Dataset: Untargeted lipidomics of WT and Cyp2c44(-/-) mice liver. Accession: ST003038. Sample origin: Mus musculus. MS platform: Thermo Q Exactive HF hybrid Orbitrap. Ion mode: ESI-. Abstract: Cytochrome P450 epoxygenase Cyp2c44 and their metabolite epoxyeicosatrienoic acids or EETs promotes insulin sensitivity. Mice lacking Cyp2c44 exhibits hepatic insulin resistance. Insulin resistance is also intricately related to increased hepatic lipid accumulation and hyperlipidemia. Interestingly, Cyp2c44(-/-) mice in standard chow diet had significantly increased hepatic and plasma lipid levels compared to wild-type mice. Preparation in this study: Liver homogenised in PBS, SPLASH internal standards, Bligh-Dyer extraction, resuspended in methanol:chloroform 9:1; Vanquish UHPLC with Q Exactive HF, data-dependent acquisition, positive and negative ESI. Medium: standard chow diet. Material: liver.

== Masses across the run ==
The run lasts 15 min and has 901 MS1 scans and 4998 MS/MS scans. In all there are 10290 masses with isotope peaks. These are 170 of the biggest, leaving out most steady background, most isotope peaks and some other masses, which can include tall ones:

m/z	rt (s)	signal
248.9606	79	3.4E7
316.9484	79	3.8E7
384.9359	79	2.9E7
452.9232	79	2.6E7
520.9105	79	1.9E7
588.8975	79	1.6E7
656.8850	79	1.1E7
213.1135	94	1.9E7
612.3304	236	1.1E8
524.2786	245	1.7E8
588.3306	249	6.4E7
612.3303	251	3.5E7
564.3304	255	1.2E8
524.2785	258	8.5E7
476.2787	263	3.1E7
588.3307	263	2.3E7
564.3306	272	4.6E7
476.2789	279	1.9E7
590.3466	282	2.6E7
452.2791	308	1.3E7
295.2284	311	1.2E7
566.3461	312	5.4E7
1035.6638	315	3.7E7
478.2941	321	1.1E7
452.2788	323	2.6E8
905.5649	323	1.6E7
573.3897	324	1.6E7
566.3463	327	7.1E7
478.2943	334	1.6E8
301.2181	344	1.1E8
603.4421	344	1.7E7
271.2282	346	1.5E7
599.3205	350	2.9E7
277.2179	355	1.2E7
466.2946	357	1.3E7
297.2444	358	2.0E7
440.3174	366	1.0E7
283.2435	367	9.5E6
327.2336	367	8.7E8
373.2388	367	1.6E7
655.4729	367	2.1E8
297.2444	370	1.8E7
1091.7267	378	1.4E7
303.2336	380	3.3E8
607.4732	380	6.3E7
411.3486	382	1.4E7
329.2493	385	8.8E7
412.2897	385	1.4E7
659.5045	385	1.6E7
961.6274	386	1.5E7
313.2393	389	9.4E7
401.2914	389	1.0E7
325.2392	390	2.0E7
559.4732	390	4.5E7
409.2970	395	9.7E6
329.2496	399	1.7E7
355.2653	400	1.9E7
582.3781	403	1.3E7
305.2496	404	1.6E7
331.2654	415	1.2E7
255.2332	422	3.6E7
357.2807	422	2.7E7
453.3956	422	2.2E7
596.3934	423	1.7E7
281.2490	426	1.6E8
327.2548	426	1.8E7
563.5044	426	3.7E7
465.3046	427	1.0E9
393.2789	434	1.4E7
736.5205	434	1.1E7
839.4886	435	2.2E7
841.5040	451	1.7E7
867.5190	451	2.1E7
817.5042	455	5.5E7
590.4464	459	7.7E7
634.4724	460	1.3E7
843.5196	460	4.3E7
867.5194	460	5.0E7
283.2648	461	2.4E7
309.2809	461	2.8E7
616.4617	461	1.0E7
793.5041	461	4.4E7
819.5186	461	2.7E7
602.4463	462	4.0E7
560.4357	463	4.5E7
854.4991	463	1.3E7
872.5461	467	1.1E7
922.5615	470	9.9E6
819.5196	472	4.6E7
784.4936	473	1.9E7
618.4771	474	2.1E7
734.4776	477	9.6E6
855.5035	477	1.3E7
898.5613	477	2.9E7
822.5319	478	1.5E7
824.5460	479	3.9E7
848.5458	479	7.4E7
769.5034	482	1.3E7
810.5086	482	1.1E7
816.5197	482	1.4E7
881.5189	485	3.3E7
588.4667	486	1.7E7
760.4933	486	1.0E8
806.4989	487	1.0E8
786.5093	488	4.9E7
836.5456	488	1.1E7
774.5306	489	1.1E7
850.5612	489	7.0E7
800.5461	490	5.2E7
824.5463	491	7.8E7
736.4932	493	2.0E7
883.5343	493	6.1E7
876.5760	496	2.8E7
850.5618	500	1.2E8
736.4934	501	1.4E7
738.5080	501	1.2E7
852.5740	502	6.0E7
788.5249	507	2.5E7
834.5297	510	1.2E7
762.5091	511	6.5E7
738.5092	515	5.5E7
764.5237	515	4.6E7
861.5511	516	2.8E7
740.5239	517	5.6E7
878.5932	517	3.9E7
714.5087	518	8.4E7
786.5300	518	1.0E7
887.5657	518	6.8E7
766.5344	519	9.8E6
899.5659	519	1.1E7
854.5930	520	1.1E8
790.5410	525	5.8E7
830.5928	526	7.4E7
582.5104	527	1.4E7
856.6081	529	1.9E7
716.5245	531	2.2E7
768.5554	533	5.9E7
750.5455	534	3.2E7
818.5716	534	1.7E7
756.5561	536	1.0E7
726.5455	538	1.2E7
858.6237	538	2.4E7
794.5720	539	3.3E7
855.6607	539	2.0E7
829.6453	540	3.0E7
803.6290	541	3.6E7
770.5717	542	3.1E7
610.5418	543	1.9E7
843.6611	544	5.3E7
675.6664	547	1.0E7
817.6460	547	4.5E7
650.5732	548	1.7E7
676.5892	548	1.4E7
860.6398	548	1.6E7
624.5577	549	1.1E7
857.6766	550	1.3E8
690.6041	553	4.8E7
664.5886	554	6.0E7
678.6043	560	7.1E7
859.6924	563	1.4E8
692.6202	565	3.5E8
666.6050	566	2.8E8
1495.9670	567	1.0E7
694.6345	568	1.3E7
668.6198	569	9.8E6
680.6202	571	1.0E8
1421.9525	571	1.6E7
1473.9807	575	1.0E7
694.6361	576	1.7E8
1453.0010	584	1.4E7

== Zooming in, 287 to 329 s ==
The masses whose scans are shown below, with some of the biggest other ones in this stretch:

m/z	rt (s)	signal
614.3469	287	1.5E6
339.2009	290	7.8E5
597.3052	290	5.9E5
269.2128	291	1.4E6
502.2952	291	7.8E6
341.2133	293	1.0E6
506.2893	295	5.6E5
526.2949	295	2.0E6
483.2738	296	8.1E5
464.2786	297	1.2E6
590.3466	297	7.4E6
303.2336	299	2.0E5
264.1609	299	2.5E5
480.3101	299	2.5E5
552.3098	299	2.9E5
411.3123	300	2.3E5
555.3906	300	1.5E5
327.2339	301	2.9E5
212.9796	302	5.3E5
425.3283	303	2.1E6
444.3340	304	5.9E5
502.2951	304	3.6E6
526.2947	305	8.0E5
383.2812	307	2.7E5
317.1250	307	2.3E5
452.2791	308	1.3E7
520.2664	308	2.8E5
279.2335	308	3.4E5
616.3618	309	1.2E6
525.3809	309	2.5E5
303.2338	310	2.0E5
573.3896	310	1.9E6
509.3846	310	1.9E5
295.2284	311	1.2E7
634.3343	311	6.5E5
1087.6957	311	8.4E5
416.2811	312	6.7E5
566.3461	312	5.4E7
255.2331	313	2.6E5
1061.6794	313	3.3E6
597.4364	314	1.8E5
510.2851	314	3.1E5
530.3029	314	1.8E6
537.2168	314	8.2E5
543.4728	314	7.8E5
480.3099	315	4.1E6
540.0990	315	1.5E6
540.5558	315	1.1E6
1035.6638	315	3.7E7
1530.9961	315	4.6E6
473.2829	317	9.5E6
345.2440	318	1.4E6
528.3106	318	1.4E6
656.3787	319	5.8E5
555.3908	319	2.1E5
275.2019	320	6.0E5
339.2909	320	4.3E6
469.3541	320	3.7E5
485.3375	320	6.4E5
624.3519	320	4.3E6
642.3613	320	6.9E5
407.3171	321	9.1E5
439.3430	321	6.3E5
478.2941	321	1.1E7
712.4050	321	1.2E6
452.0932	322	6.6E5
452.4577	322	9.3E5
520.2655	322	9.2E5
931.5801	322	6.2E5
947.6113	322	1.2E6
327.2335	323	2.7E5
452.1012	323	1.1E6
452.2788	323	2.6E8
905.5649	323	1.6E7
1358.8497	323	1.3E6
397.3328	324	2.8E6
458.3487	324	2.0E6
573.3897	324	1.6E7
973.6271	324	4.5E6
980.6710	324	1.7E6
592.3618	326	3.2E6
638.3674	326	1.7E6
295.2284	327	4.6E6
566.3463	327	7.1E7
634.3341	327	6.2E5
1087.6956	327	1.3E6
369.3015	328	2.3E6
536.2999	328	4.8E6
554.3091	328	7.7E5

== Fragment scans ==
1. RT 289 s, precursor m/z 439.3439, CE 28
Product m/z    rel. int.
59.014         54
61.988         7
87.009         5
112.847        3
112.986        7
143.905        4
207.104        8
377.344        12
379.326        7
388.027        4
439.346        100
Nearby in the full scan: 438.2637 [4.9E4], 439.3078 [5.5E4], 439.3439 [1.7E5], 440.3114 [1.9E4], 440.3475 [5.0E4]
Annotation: The ion is C26H47O5-.
Peaks:
  m/z 59.014 C2H3O2-
  m/z 87.009 C3H3O3-
  m/z 207.104 C12H15O3-
  m/z 377.344 C25H45O2- (CH2O3 lost)
  m/z 439.346 C26H47O5- (precursor)

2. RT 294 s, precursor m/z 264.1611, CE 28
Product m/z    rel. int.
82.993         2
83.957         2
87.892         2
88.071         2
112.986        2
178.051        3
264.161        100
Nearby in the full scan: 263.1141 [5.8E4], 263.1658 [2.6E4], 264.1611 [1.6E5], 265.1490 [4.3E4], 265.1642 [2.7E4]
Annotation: Tentative composition C15H22NO3-.

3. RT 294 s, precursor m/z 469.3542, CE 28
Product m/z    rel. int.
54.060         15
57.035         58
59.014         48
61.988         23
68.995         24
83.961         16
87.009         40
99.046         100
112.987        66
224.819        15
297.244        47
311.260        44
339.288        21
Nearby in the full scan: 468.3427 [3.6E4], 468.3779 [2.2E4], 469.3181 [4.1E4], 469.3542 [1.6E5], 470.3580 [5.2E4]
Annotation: Low-mass fragments fit 99.046 C5H7O2-, 87.009 C3H3O3-, 59.014 C2H3O2-, 57.035 C3H5O-. No formula scored well. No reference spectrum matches.

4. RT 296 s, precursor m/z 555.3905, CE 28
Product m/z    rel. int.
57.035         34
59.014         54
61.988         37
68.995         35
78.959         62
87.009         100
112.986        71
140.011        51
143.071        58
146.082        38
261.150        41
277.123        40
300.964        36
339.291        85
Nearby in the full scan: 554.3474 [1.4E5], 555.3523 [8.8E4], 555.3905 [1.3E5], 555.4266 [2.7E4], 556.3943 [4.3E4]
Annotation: Tentative composition C31H55O8-. This ion alone may not settle the call. The spectrum may be mixed.
Peaks:
  m/z 57.035 C3H5O-
  m/z 59.014 C2H3O2-
  m/z 87.009 C3H3O3-
  m/z 140.011 C6H4O4-•
  m/z 143.071 C7H11O3-
  m/z 261.150 C16H21O3-
  m/z 339.291 C21H39O3-

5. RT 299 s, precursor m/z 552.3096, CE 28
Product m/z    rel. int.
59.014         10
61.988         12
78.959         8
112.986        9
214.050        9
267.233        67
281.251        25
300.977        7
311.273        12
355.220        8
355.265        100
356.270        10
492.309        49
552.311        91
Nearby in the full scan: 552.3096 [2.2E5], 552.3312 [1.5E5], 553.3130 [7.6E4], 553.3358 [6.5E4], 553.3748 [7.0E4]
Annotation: Lipid: LPE 24:6 (C29H48NO7P, [M-H]-).
Peaks:
  m/z 59.014 C2H3O2-
  m/z 78.959 O3P-
  m/z 214.050 C5H13NO6P-
  m/z 267.233 C17H31O2-
  m/z 355.265 C24H35O2-
  m/z 552.311 C29H47NO7P- (precursor)

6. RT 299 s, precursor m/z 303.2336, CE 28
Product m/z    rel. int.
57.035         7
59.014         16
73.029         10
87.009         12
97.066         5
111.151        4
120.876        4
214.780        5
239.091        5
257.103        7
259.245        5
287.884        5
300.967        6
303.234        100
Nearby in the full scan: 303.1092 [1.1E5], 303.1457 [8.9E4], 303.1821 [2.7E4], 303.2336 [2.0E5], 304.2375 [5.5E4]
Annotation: The ion is C20H31O2-. A better scan would help confirm this. The spectrum may be mixed.

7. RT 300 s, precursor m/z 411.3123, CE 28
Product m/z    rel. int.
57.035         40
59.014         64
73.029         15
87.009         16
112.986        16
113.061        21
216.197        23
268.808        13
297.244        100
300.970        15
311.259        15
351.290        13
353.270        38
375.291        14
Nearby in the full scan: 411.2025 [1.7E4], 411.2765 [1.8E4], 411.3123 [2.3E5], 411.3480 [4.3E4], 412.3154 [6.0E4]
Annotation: Neutral losses: 2 H2O to 375.291, C2H4O2 to 351.290. Formula candidates: C24H43O5-, score 0.88. If C24H43O5-: assigned product ions: 375.291 C24H39O3-, 353.270 C21H37O4-, 351.290 C22H39O3-, 311.259 C19H35O3-, 297.244 C18H33O3-, 113.061 C6H9O2-, 87.009 C3H3O3-, 73.029 C3H5O2-, 59.014 C2H3O2-, 57.035 C3H5O-. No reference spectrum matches.

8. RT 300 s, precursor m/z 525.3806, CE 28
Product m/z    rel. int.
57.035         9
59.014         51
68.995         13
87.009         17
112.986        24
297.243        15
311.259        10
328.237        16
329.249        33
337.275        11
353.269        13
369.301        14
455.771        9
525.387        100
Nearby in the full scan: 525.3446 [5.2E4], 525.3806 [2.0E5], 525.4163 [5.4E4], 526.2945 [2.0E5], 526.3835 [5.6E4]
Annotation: Low-mass fragments fit 87.009 C3H3O3-, 59.014 C2H3O2-, 57.035 C3H5O-. No formula scored well. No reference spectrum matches.

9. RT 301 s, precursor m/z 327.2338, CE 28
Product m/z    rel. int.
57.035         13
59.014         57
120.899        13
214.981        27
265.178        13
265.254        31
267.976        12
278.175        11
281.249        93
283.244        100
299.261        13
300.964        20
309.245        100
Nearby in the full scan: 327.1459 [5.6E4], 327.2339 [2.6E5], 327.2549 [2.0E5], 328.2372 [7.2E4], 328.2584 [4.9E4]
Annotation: Tentative composition C22H31O2-. The spectrum may be mixed.

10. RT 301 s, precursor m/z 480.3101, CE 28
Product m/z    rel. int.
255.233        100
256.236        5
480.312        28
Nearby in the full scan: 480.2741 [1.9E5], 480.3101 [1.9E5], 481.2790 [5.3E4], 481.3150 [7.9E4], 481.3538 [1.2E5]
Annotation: Likely formula C23H48NO7P ([M-H]-, ion C23H47NO7P-). Class: Glycerophospholipids. The spectrum may be mixed.
Chance of each structure for C23H48NO7P [M-H]-:
  CCCCCCCCCCCCCCCC(=O)OCC(O)COP(=O)(O)OCCN(C)C 0.21
  CCCCCCCCCCCCCCCC(=O)OC(COCC)COP(=O)(O)OCCN 0.13
  none of these 0.66
Peaks:
  m/z 255.233 C16H31O2-
  m/z 480.312 C23H47NO7P- (precursor)

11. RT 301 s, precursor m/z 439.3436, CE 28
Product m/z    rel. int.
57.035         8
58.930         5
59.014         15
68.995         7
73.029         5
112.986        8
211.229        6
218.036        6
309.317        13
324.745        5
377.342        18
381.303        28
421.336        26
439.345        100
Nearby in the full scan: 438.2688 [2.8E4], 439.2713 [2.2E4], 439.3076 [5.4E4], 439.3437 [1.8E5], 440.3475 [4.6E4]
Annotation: The ion is C26H47O5-.

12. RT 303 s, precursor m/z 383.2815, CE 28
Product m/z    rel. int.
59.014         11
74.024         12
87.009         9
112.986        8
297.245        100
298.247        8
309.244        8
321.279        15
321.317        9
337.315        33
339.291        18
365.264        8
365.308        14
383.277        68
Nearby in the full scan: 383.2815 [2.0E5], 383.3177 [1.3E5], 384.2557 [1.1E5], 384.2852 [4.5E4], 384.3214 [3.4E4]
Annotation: Low-mass fragments fit 87.009 C3H3O3-, 59.014 C2H3O2-. No formula scored well. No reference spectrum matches. The spectrum may be mixed.

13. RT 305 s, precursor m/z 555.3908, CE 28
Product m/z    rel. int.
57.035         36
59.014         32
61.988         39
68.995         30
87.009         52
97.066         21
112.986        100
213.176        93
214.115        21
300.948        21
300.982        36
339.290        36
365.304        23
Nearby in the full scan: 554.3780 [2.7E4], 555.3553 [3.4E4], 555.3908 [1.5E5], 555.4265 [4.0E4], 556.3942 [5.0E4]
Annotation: Tentative composition C31H55O8-. This ion alone may not settle the call. Much of the strong signal is not assigned to this ion.

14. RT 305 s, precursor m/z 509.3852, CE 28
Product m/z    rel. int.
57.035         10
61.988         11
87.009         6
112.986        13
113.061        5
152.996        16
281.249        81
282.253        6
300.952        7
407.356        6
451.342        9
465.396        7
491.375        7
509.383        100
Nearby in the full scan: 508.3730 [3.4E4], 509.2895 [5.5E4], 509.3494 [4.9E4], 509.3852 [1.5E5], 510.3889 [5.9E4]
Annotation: Tentative composition C30H53O6-.
Peaks:
  m/z 57.035 C3H5O-
  m/z 87.009 C3H3O3-
  m/z 113.061 C6H9O2-
  m/z 281.249 C18H33O2-
  m/z 465.396 C29H53O4- (CO2 lost)
  m/z 491.375 C30H51O5- (H2O lost)
  m/z 509.383 C30H53O6- (precursor)

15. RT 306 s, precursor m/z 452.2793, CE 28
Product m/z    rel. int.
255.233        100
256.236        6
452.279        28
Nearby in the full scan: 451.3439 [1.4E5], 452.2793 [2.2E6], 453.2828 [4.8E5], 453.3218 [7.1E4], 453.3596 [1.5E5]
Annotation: lysophosphatidylethanolamine; LPE 16:0; C21H44NO7P; [M-H]-. The spectrum gives chain length, not branching or attachment site.
Peaks:
  m/z 255.233 C16H31O2-
  m/z 452.279 C21H43NO7P- (precursor)

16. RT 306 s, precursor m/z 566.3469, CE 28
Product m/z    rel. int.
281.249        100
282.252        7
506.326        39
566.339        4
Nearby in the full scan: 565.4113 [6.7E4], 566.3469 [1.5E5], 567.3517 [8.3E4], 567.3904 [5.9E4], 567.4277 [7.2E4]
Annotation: Fragments are those of a lysophosphatidylcholine. Mass fits LPC 18:1, C26H52NO7P, as [M+HCOO]-.
Peaks:
  m/z 281.249 C18H33O2-
  m/z 506.326 C25H49NO7P- (C2H4O2 lost)

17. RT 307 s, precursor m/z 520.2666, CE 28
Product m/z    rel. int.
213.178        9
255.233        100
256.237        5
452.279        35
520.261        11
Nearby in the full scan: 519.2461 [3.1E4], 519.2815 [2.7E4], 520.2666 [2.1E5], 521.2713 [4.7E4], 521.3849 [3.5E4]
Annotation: Comes out with scan 15, and together they fit one molecule, C21H44NO7P, as [M-H]- there and [M-H+HCOONa]- here. Tentatively the lipid LPE 16:0 (C21H44NO7P, [M-H+HCOONa]-). This ion alone may not settle the call.
Peaks:
  m/z 255.233 C16H31O2-
  m/z 452.279 C21H43NO7P- (CHNaO2 lost)
  m/z 520.261 C22H44NNaO9P- (precursor)

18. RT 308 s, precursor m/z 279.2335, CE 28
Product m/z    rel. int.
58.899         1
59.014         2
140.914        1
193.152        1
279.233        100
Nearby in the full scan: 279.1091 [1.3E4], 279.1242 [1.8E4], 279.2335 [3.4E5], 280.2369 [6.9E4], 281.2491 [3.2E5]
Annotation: Tentative composition C18H31O2-.

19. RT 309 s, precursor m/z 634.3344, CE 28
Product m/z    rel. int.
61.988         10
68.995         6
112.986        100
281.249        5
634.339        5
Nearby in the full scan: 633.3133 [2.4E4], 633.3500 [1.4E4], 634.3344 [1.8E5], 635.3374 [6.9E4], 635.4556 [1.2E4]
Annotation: Elutes with scan 16, and together they fit one molecule, C26H52NO7P, as [M+HCOO]- there and [M+HCOO+HCOONa]- here. The ion is then C28H54NNaO11P-.
Peaks:
  m/z 68.995 CH2NaO2-
  m/z 112.986 C2H2NaO4-
  m/z 281.249 C18H33O2-
  m/z 634.339 C28H54NNaO11P- (precursor)

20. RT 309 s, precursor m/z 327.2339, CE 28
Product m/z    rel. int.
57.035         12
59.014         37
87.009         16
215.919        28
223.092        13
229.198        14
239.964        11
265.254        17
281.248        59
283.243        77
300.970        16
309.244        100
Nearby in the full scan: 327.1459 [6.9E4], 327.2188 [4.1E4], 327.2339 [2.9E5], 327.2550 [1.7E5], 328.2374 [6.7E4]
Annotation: Tentative composition C22H31O2-. A better scan would help confirm this. The spectrum may be mixed.

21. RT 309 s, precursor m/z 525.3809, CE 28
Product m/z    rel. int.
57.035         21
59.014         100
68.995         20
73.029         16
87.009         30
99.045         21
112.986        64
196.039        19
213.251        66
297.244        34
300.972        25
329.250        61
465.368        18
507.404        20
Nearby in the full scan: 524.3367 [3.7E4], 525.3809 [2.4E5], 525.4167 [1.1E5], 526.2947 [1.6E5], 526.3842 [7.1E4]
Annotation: Tentative composition C30H53O7-. A better scan would help confirm this.

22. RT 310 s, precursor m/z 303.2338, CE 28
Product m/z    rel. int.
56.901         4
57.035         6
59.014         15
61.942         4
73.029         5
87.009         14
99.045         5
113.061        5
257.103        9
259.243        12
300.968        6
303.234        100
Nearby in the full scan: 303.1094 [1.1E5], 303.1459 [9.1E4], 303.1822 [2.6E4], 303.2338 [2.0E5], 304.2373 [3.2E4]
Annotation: Tentatively the lipid FA 20:4 (C20H32O2, [M-H]-). A better scan would help confirm this. The spectrum may be mixed.
Peaks:
  m/z 57.035 C3H5O-
  m/z 59.014 C2H3O2-
  m/z 73.029 C3H5O2-
  m/z 99.045 C5H7O2-
  m/z 113.061 C6H9O2-
  m/z 259.243 C19H31- (CO2 lost)
  m/z 303.234 C20H31O2- (precursor)

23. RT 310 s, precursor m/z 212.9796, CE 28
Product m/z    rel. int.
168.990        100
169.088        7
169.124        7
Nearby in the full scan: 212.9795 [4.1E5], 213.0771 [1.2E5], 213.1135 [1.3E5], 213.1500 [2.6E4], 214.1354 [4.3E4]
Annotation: Likely PFBA, O=C(O)C(F)(F)C(F)(F)C(F)(F)F or a close isomer (C4HF7O2, [M-H]-).
Chance of each structure for C4HF7O2 [M-H]-:
  PFBA, O=C(O)C(F)(F)C(F)(F)C(F)(F)F 0.49
  none of these 0.51
Peaks:
  m/z 168.990 C3F7- (CO2 lost)

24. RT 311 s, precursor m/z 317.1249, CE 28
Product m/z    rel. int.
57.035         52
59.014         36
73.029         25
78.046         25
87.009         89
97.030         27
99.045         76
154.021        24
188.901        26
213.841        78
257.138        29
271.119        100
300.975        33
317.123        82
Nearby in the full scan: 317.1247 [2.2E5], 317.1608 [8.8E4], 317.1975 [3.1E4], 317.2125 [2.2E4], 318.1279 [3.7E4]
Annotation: Tentative composition C14H21O8-.
Peaks:
  m/z 57.035 C3H5O-
  m/z 59.014 C2H3O2-
  m/z 73.029 C3H5O2-
  m/z 87.009 C3H3O3-
  m/z 97.030 C5H5O2-
  m/z 99.045 C5H7O2-
  m/z 271.119 C13H19O6- (CH2O2 lost)
  m/z 317.123 C14H21O8- (precursor)

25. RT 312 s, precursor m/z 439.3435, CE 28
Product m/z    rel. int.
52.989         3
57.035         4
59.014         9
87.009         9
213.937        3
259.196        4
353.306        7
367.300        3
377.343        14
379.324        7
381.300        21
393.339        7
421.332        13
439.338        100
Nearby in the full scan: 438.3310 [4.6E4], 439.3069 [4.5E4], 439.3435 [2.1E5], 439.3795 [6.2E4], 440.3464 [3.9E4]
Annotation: Neutral losses: CH2O2 to 393.339. Low-mass fragments fit 87.009 C3H3O3-, 59.014 C2H3O2-, 57.035 C3H5O-. No formula scored well. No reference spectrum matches.

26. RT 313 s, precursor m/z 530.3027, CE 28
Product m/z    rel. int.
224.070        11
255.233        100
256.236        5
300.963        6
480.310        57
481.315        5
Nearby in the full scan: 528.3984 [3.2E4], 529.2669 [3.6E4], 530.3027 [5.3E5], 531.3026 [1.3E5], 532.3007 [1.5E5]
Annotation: Probably LPC 16:0, C24H50NO7P, as [M+Cl]-.
Peaks:
  m/z 255.233 C16H31O2-

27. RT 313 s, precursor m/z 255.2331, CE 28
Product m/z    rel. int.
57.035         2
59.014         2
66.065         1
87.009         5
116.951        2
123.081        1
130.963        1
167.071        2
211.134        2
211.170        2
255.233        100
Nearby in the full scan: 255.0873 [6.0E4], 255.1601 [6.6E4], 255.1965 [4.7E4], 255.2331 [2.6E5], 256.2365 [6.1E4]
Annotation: The ion is C16H31O2-. Possibly formed in the source.

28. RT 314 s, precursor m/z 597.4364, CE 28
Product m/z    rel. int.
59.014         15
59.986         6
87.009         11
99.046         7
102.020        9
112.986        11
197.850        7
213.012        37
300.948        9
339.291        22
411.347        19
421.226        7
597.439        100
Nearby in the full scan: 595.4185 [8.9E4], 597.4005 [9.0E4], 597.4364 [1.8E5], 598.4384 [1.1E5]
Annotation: Low-mass fragments fit 102.020 C3H4NO3-, 87.009 C3H3O3-, 59.014 C2H3O2-. No formula scored well. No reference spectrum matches.

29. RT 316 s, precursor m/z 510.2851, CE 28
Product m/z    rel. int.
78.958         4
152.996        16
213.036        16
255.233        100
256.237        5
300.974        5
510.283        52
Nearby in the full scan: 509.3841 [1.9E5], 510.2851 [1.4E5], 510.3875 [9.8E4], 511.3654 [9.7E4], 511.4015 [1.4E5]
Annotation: Likely formula C23H46NO9P ([M-H]-, ion C23H45NO9P-). Class: Glycerophospholipids.
Chance of each structure for C23H46NO9P [M-H]-:
  CCCCCCCCCCCCCCCC(=O)OCC(O)COP(=O)(O)OCC(N)C(=O)OC (in silico) 0.16
  CCCCCCCCCCCCCCCC(=O)OCC(COP(=O)(O)OCC(N)C(=O)O)OC (in silico) 0.03
  none of these 0.81
Peaks:
  m/z 78.958 O3P-
  m/z 152.996 C3H6O5P-
  m/z 255.233 C16H31O2-
  m/z 510.283 C23H45NO9P- (precursor)

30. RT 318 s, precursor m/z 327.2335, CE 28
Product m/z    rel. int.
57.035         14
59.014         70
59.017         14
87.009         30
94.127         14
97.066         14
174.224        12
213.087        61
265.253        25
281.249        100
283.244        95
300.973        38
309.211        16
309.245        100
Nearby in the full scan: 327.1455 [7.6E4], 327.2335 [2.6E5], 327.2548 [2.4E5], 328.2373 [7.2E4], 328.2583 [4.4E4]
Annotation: Tentative composition C22H31O2-. The spectrum may be mixed.

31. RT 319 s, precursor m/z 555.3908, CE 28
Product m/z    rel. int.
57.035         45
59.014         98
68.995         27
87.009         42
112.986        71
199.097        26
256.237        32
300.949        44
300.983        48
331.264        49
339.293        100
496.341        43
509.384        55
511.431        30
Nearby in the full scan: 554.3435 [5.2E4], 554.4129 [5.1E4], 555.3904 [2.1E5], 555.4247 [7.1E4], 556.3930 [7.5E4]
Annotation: Tentative composition C31H55O8-.

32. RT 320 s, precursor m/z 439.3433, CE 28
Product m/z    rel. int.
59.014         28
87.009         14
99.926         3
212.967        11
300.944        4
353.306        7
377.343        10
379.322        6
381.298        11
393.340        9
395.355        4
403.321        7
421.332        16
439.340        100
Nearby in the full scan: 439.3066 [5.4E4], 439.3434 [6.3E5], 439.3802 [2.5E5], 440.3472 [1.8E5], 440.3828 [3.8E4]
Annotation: Neutral losses: H2O to 421.332, C2H4O2 to 379.322. Formula candidates: C26H47O5-, score 0.94. If C26H47O5-: assigned product ions: 421.332 C26H45O4-, 395.355 C25H47O3-, 379.322 C24H43O3-, 377.343 C25H45O2-, 353.306 C22H41O3-, 87.009 C3H3O3-, 59.014 C2H3O2-. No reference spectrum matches.

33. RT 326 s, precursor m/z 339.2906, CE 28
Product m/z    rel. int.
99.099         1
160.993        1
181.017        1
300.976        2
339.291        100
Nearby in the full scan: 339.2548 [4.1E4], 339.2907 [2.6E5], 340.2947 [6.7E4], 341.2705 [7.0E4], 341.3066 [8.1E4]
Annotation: Tentative composition C21H39O3-. A better scan would help confirm this.

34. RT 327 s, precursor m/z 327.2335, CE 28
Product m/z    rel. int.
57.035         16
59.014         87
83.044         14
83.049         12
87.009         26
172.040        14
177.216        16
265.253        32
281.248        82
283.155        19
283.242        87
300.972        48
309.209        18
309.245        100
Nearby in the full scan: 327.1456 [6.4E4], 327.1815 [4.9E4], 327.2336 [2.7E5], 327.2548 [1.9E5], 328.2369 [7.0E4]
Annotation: The ion is C22H31O2-. A better scan would help confirm this. The spectrum may be mixed.

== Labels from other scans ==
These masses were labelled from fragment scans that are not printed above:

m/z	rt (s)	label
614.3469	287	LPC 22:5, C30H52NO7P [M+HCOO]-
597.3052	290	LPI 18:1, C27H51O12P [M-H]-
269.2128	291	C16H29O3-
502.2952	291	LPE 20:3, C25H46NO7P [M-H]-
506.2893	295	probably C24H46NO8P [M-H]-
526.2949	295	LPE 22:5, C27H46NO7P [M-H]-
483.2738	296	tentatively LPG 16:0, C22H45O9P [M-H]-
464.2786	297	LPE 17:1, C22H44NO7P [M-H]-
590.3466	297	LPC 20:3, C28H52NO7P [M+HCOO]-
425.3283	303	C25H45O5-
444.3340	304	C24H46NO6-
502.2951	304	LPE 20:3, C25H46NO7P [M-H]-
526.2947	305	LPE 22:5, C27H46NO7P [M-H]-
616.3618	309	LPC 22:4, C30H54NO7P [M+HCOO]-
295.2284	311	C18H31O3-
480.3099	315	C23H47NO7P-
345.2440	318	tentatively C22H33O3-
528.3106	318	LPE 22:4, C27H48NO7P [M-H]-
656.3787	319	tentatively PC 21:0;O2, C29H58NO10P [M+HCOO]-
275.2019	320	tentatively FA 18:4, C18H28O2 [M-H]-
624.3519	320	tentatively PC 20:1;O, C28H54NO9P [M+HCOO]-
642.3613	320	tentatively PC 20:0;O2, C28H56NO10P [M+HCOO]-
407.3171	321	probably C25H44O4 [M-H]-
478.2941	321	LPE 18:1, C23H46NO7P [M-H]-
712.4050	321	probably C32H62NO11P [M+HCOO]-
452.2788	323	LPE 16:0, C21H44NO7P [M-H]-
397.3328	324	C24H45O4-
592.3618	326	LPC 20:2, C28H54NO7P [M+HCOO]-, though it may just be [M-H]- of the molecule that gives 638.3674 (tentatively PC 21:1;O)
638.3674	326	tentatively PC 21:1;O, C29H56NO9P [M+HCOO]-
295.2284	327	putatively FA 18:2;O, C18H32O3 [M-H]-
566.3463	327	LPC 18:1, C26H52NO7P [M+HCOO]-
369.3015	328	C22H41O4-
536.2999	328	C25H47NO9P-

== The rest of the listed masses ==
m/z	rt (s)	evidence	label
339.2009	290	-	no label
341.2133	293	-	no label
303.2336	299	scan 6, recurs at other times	probably C20H31O2- (the spectrum may be mixed) (perhaps background, or a peak's tail)
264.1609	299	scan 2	tentatively C15H22NO3-
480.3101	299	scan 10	probably C23H48NO7P [M-H]- (the spectrum may be mixed)
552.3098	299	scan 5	LPE 24:6, C29H48NO7P [M-H]-
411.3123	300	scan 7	no label
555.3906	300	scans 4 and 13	tentatively C31H55O8- (the spectrum may be mixed)
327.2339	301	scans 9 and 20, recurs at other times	tentatively C22H31O2- (the spectrum may be mixed) (perhaps background, or a peak's tail)
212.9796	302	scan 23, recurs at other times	likely PFBA or an isomer, C4HF7O2 [M-H]-, usually a lab contaminant (perhaps background, or a peak's tail)
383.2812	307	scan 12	no label
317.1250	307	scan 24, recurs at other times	tentatively C14H21O8- (perhaps background, or a peak's tail)
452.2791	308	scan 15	LPE 16:0, C21H44NO7P [M-H]-
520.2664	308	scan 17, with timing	probably [M-H+HCOONa]- of the molecule that gives 452.2791 (LPE 16:0)
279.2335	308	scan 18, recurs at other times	tentatively C18H31O2- (perhaps background, or a peak's tail)
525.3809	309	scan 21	tentatively C30H53O7-
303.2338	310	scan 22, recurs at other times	tentatively FA 20:4, C20H32O2 [M-H]- (the spectrum may be mixed) (perhaps background, or a peak's tail)
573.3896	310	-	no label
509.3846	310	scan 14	tentatively C30H53O6-
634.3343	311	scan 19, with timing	probably [M+HCOO+HCOONa]- of the molecule that gives 566.3461 (LPC 18:1)
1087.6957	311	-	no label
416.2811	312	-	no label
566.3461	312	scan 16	LPC 18:1, C26H52NO7P [M+HCOO]-
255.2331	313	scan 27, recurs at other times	probably C16H31O2- (perhaps background, or a peak's tail)
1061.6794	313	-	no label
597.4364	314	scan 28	no label
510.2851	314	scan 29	probably C23H46NO9P [M-H]-
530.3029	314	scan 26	likely LPC 16:0, C24H50NO7P [M+Cl]-
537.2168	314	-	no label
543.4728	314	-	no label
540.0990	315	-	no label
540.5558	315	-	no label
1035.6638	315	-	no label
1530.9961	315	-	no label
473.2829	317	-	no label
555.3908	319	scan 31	tentatively C31H55O8-
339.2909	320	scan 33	tentatively C21H39O3-
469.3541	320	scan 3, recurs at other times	no label (perhaps background, or a peak's tail)
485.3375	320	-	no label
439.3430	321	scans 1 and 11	C26H47O5-
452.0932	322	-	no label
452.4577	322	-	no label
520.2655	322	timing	probably [M-H+HCOONa]- of the molecule that gives 452.2788 (LPE 16:0)
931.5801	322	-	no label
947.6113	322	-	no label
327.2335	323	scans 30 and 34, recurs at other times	tentatively C22H31O2- (the spectrum may be mixed) (perhaps background, or a peak's tail)
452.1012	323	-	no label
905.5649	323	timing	probably [2M-H]- of the molecule that gives 452.2788 (LPE 16:0)
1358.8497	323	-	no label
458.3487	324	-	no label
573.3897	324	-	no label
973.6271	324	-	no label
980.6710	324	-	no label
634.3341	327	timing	probably [M+HCOO+HCOONa]- of the molecule that gives 566.3463 (LPC 18:1)
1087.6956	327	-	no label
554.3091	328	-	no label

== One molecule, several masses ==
- At 308 s, 2 masses probably come from one molecule, LPE 16:0 (C21H44NO7P): 452.2791 [M-H]- and 520.2664 [M-H+HCOONa]-.
- At 312 s, 2 masses probably come from one molecule, LPC 18:1 (C26H52NO7P): 566.3461 [M+HCOO]- and 634.3343 [M+HCOO+HCOONa]-.
- At 323 s, 3 masses probably come from one molecule, LPE 16:0 (C21H44NO7P): 452.2788 [M-H]-, 520.2655 [M-H+HCOONa]- and 905.5649 [2M-H]-.
- At 327 s, 2 masses probably come from one molecule, LPC 18:1 (C26H52NO7P): 566.3463 [M+HCOO]- and 634.3341 [M+HCOO+HCOONa]-.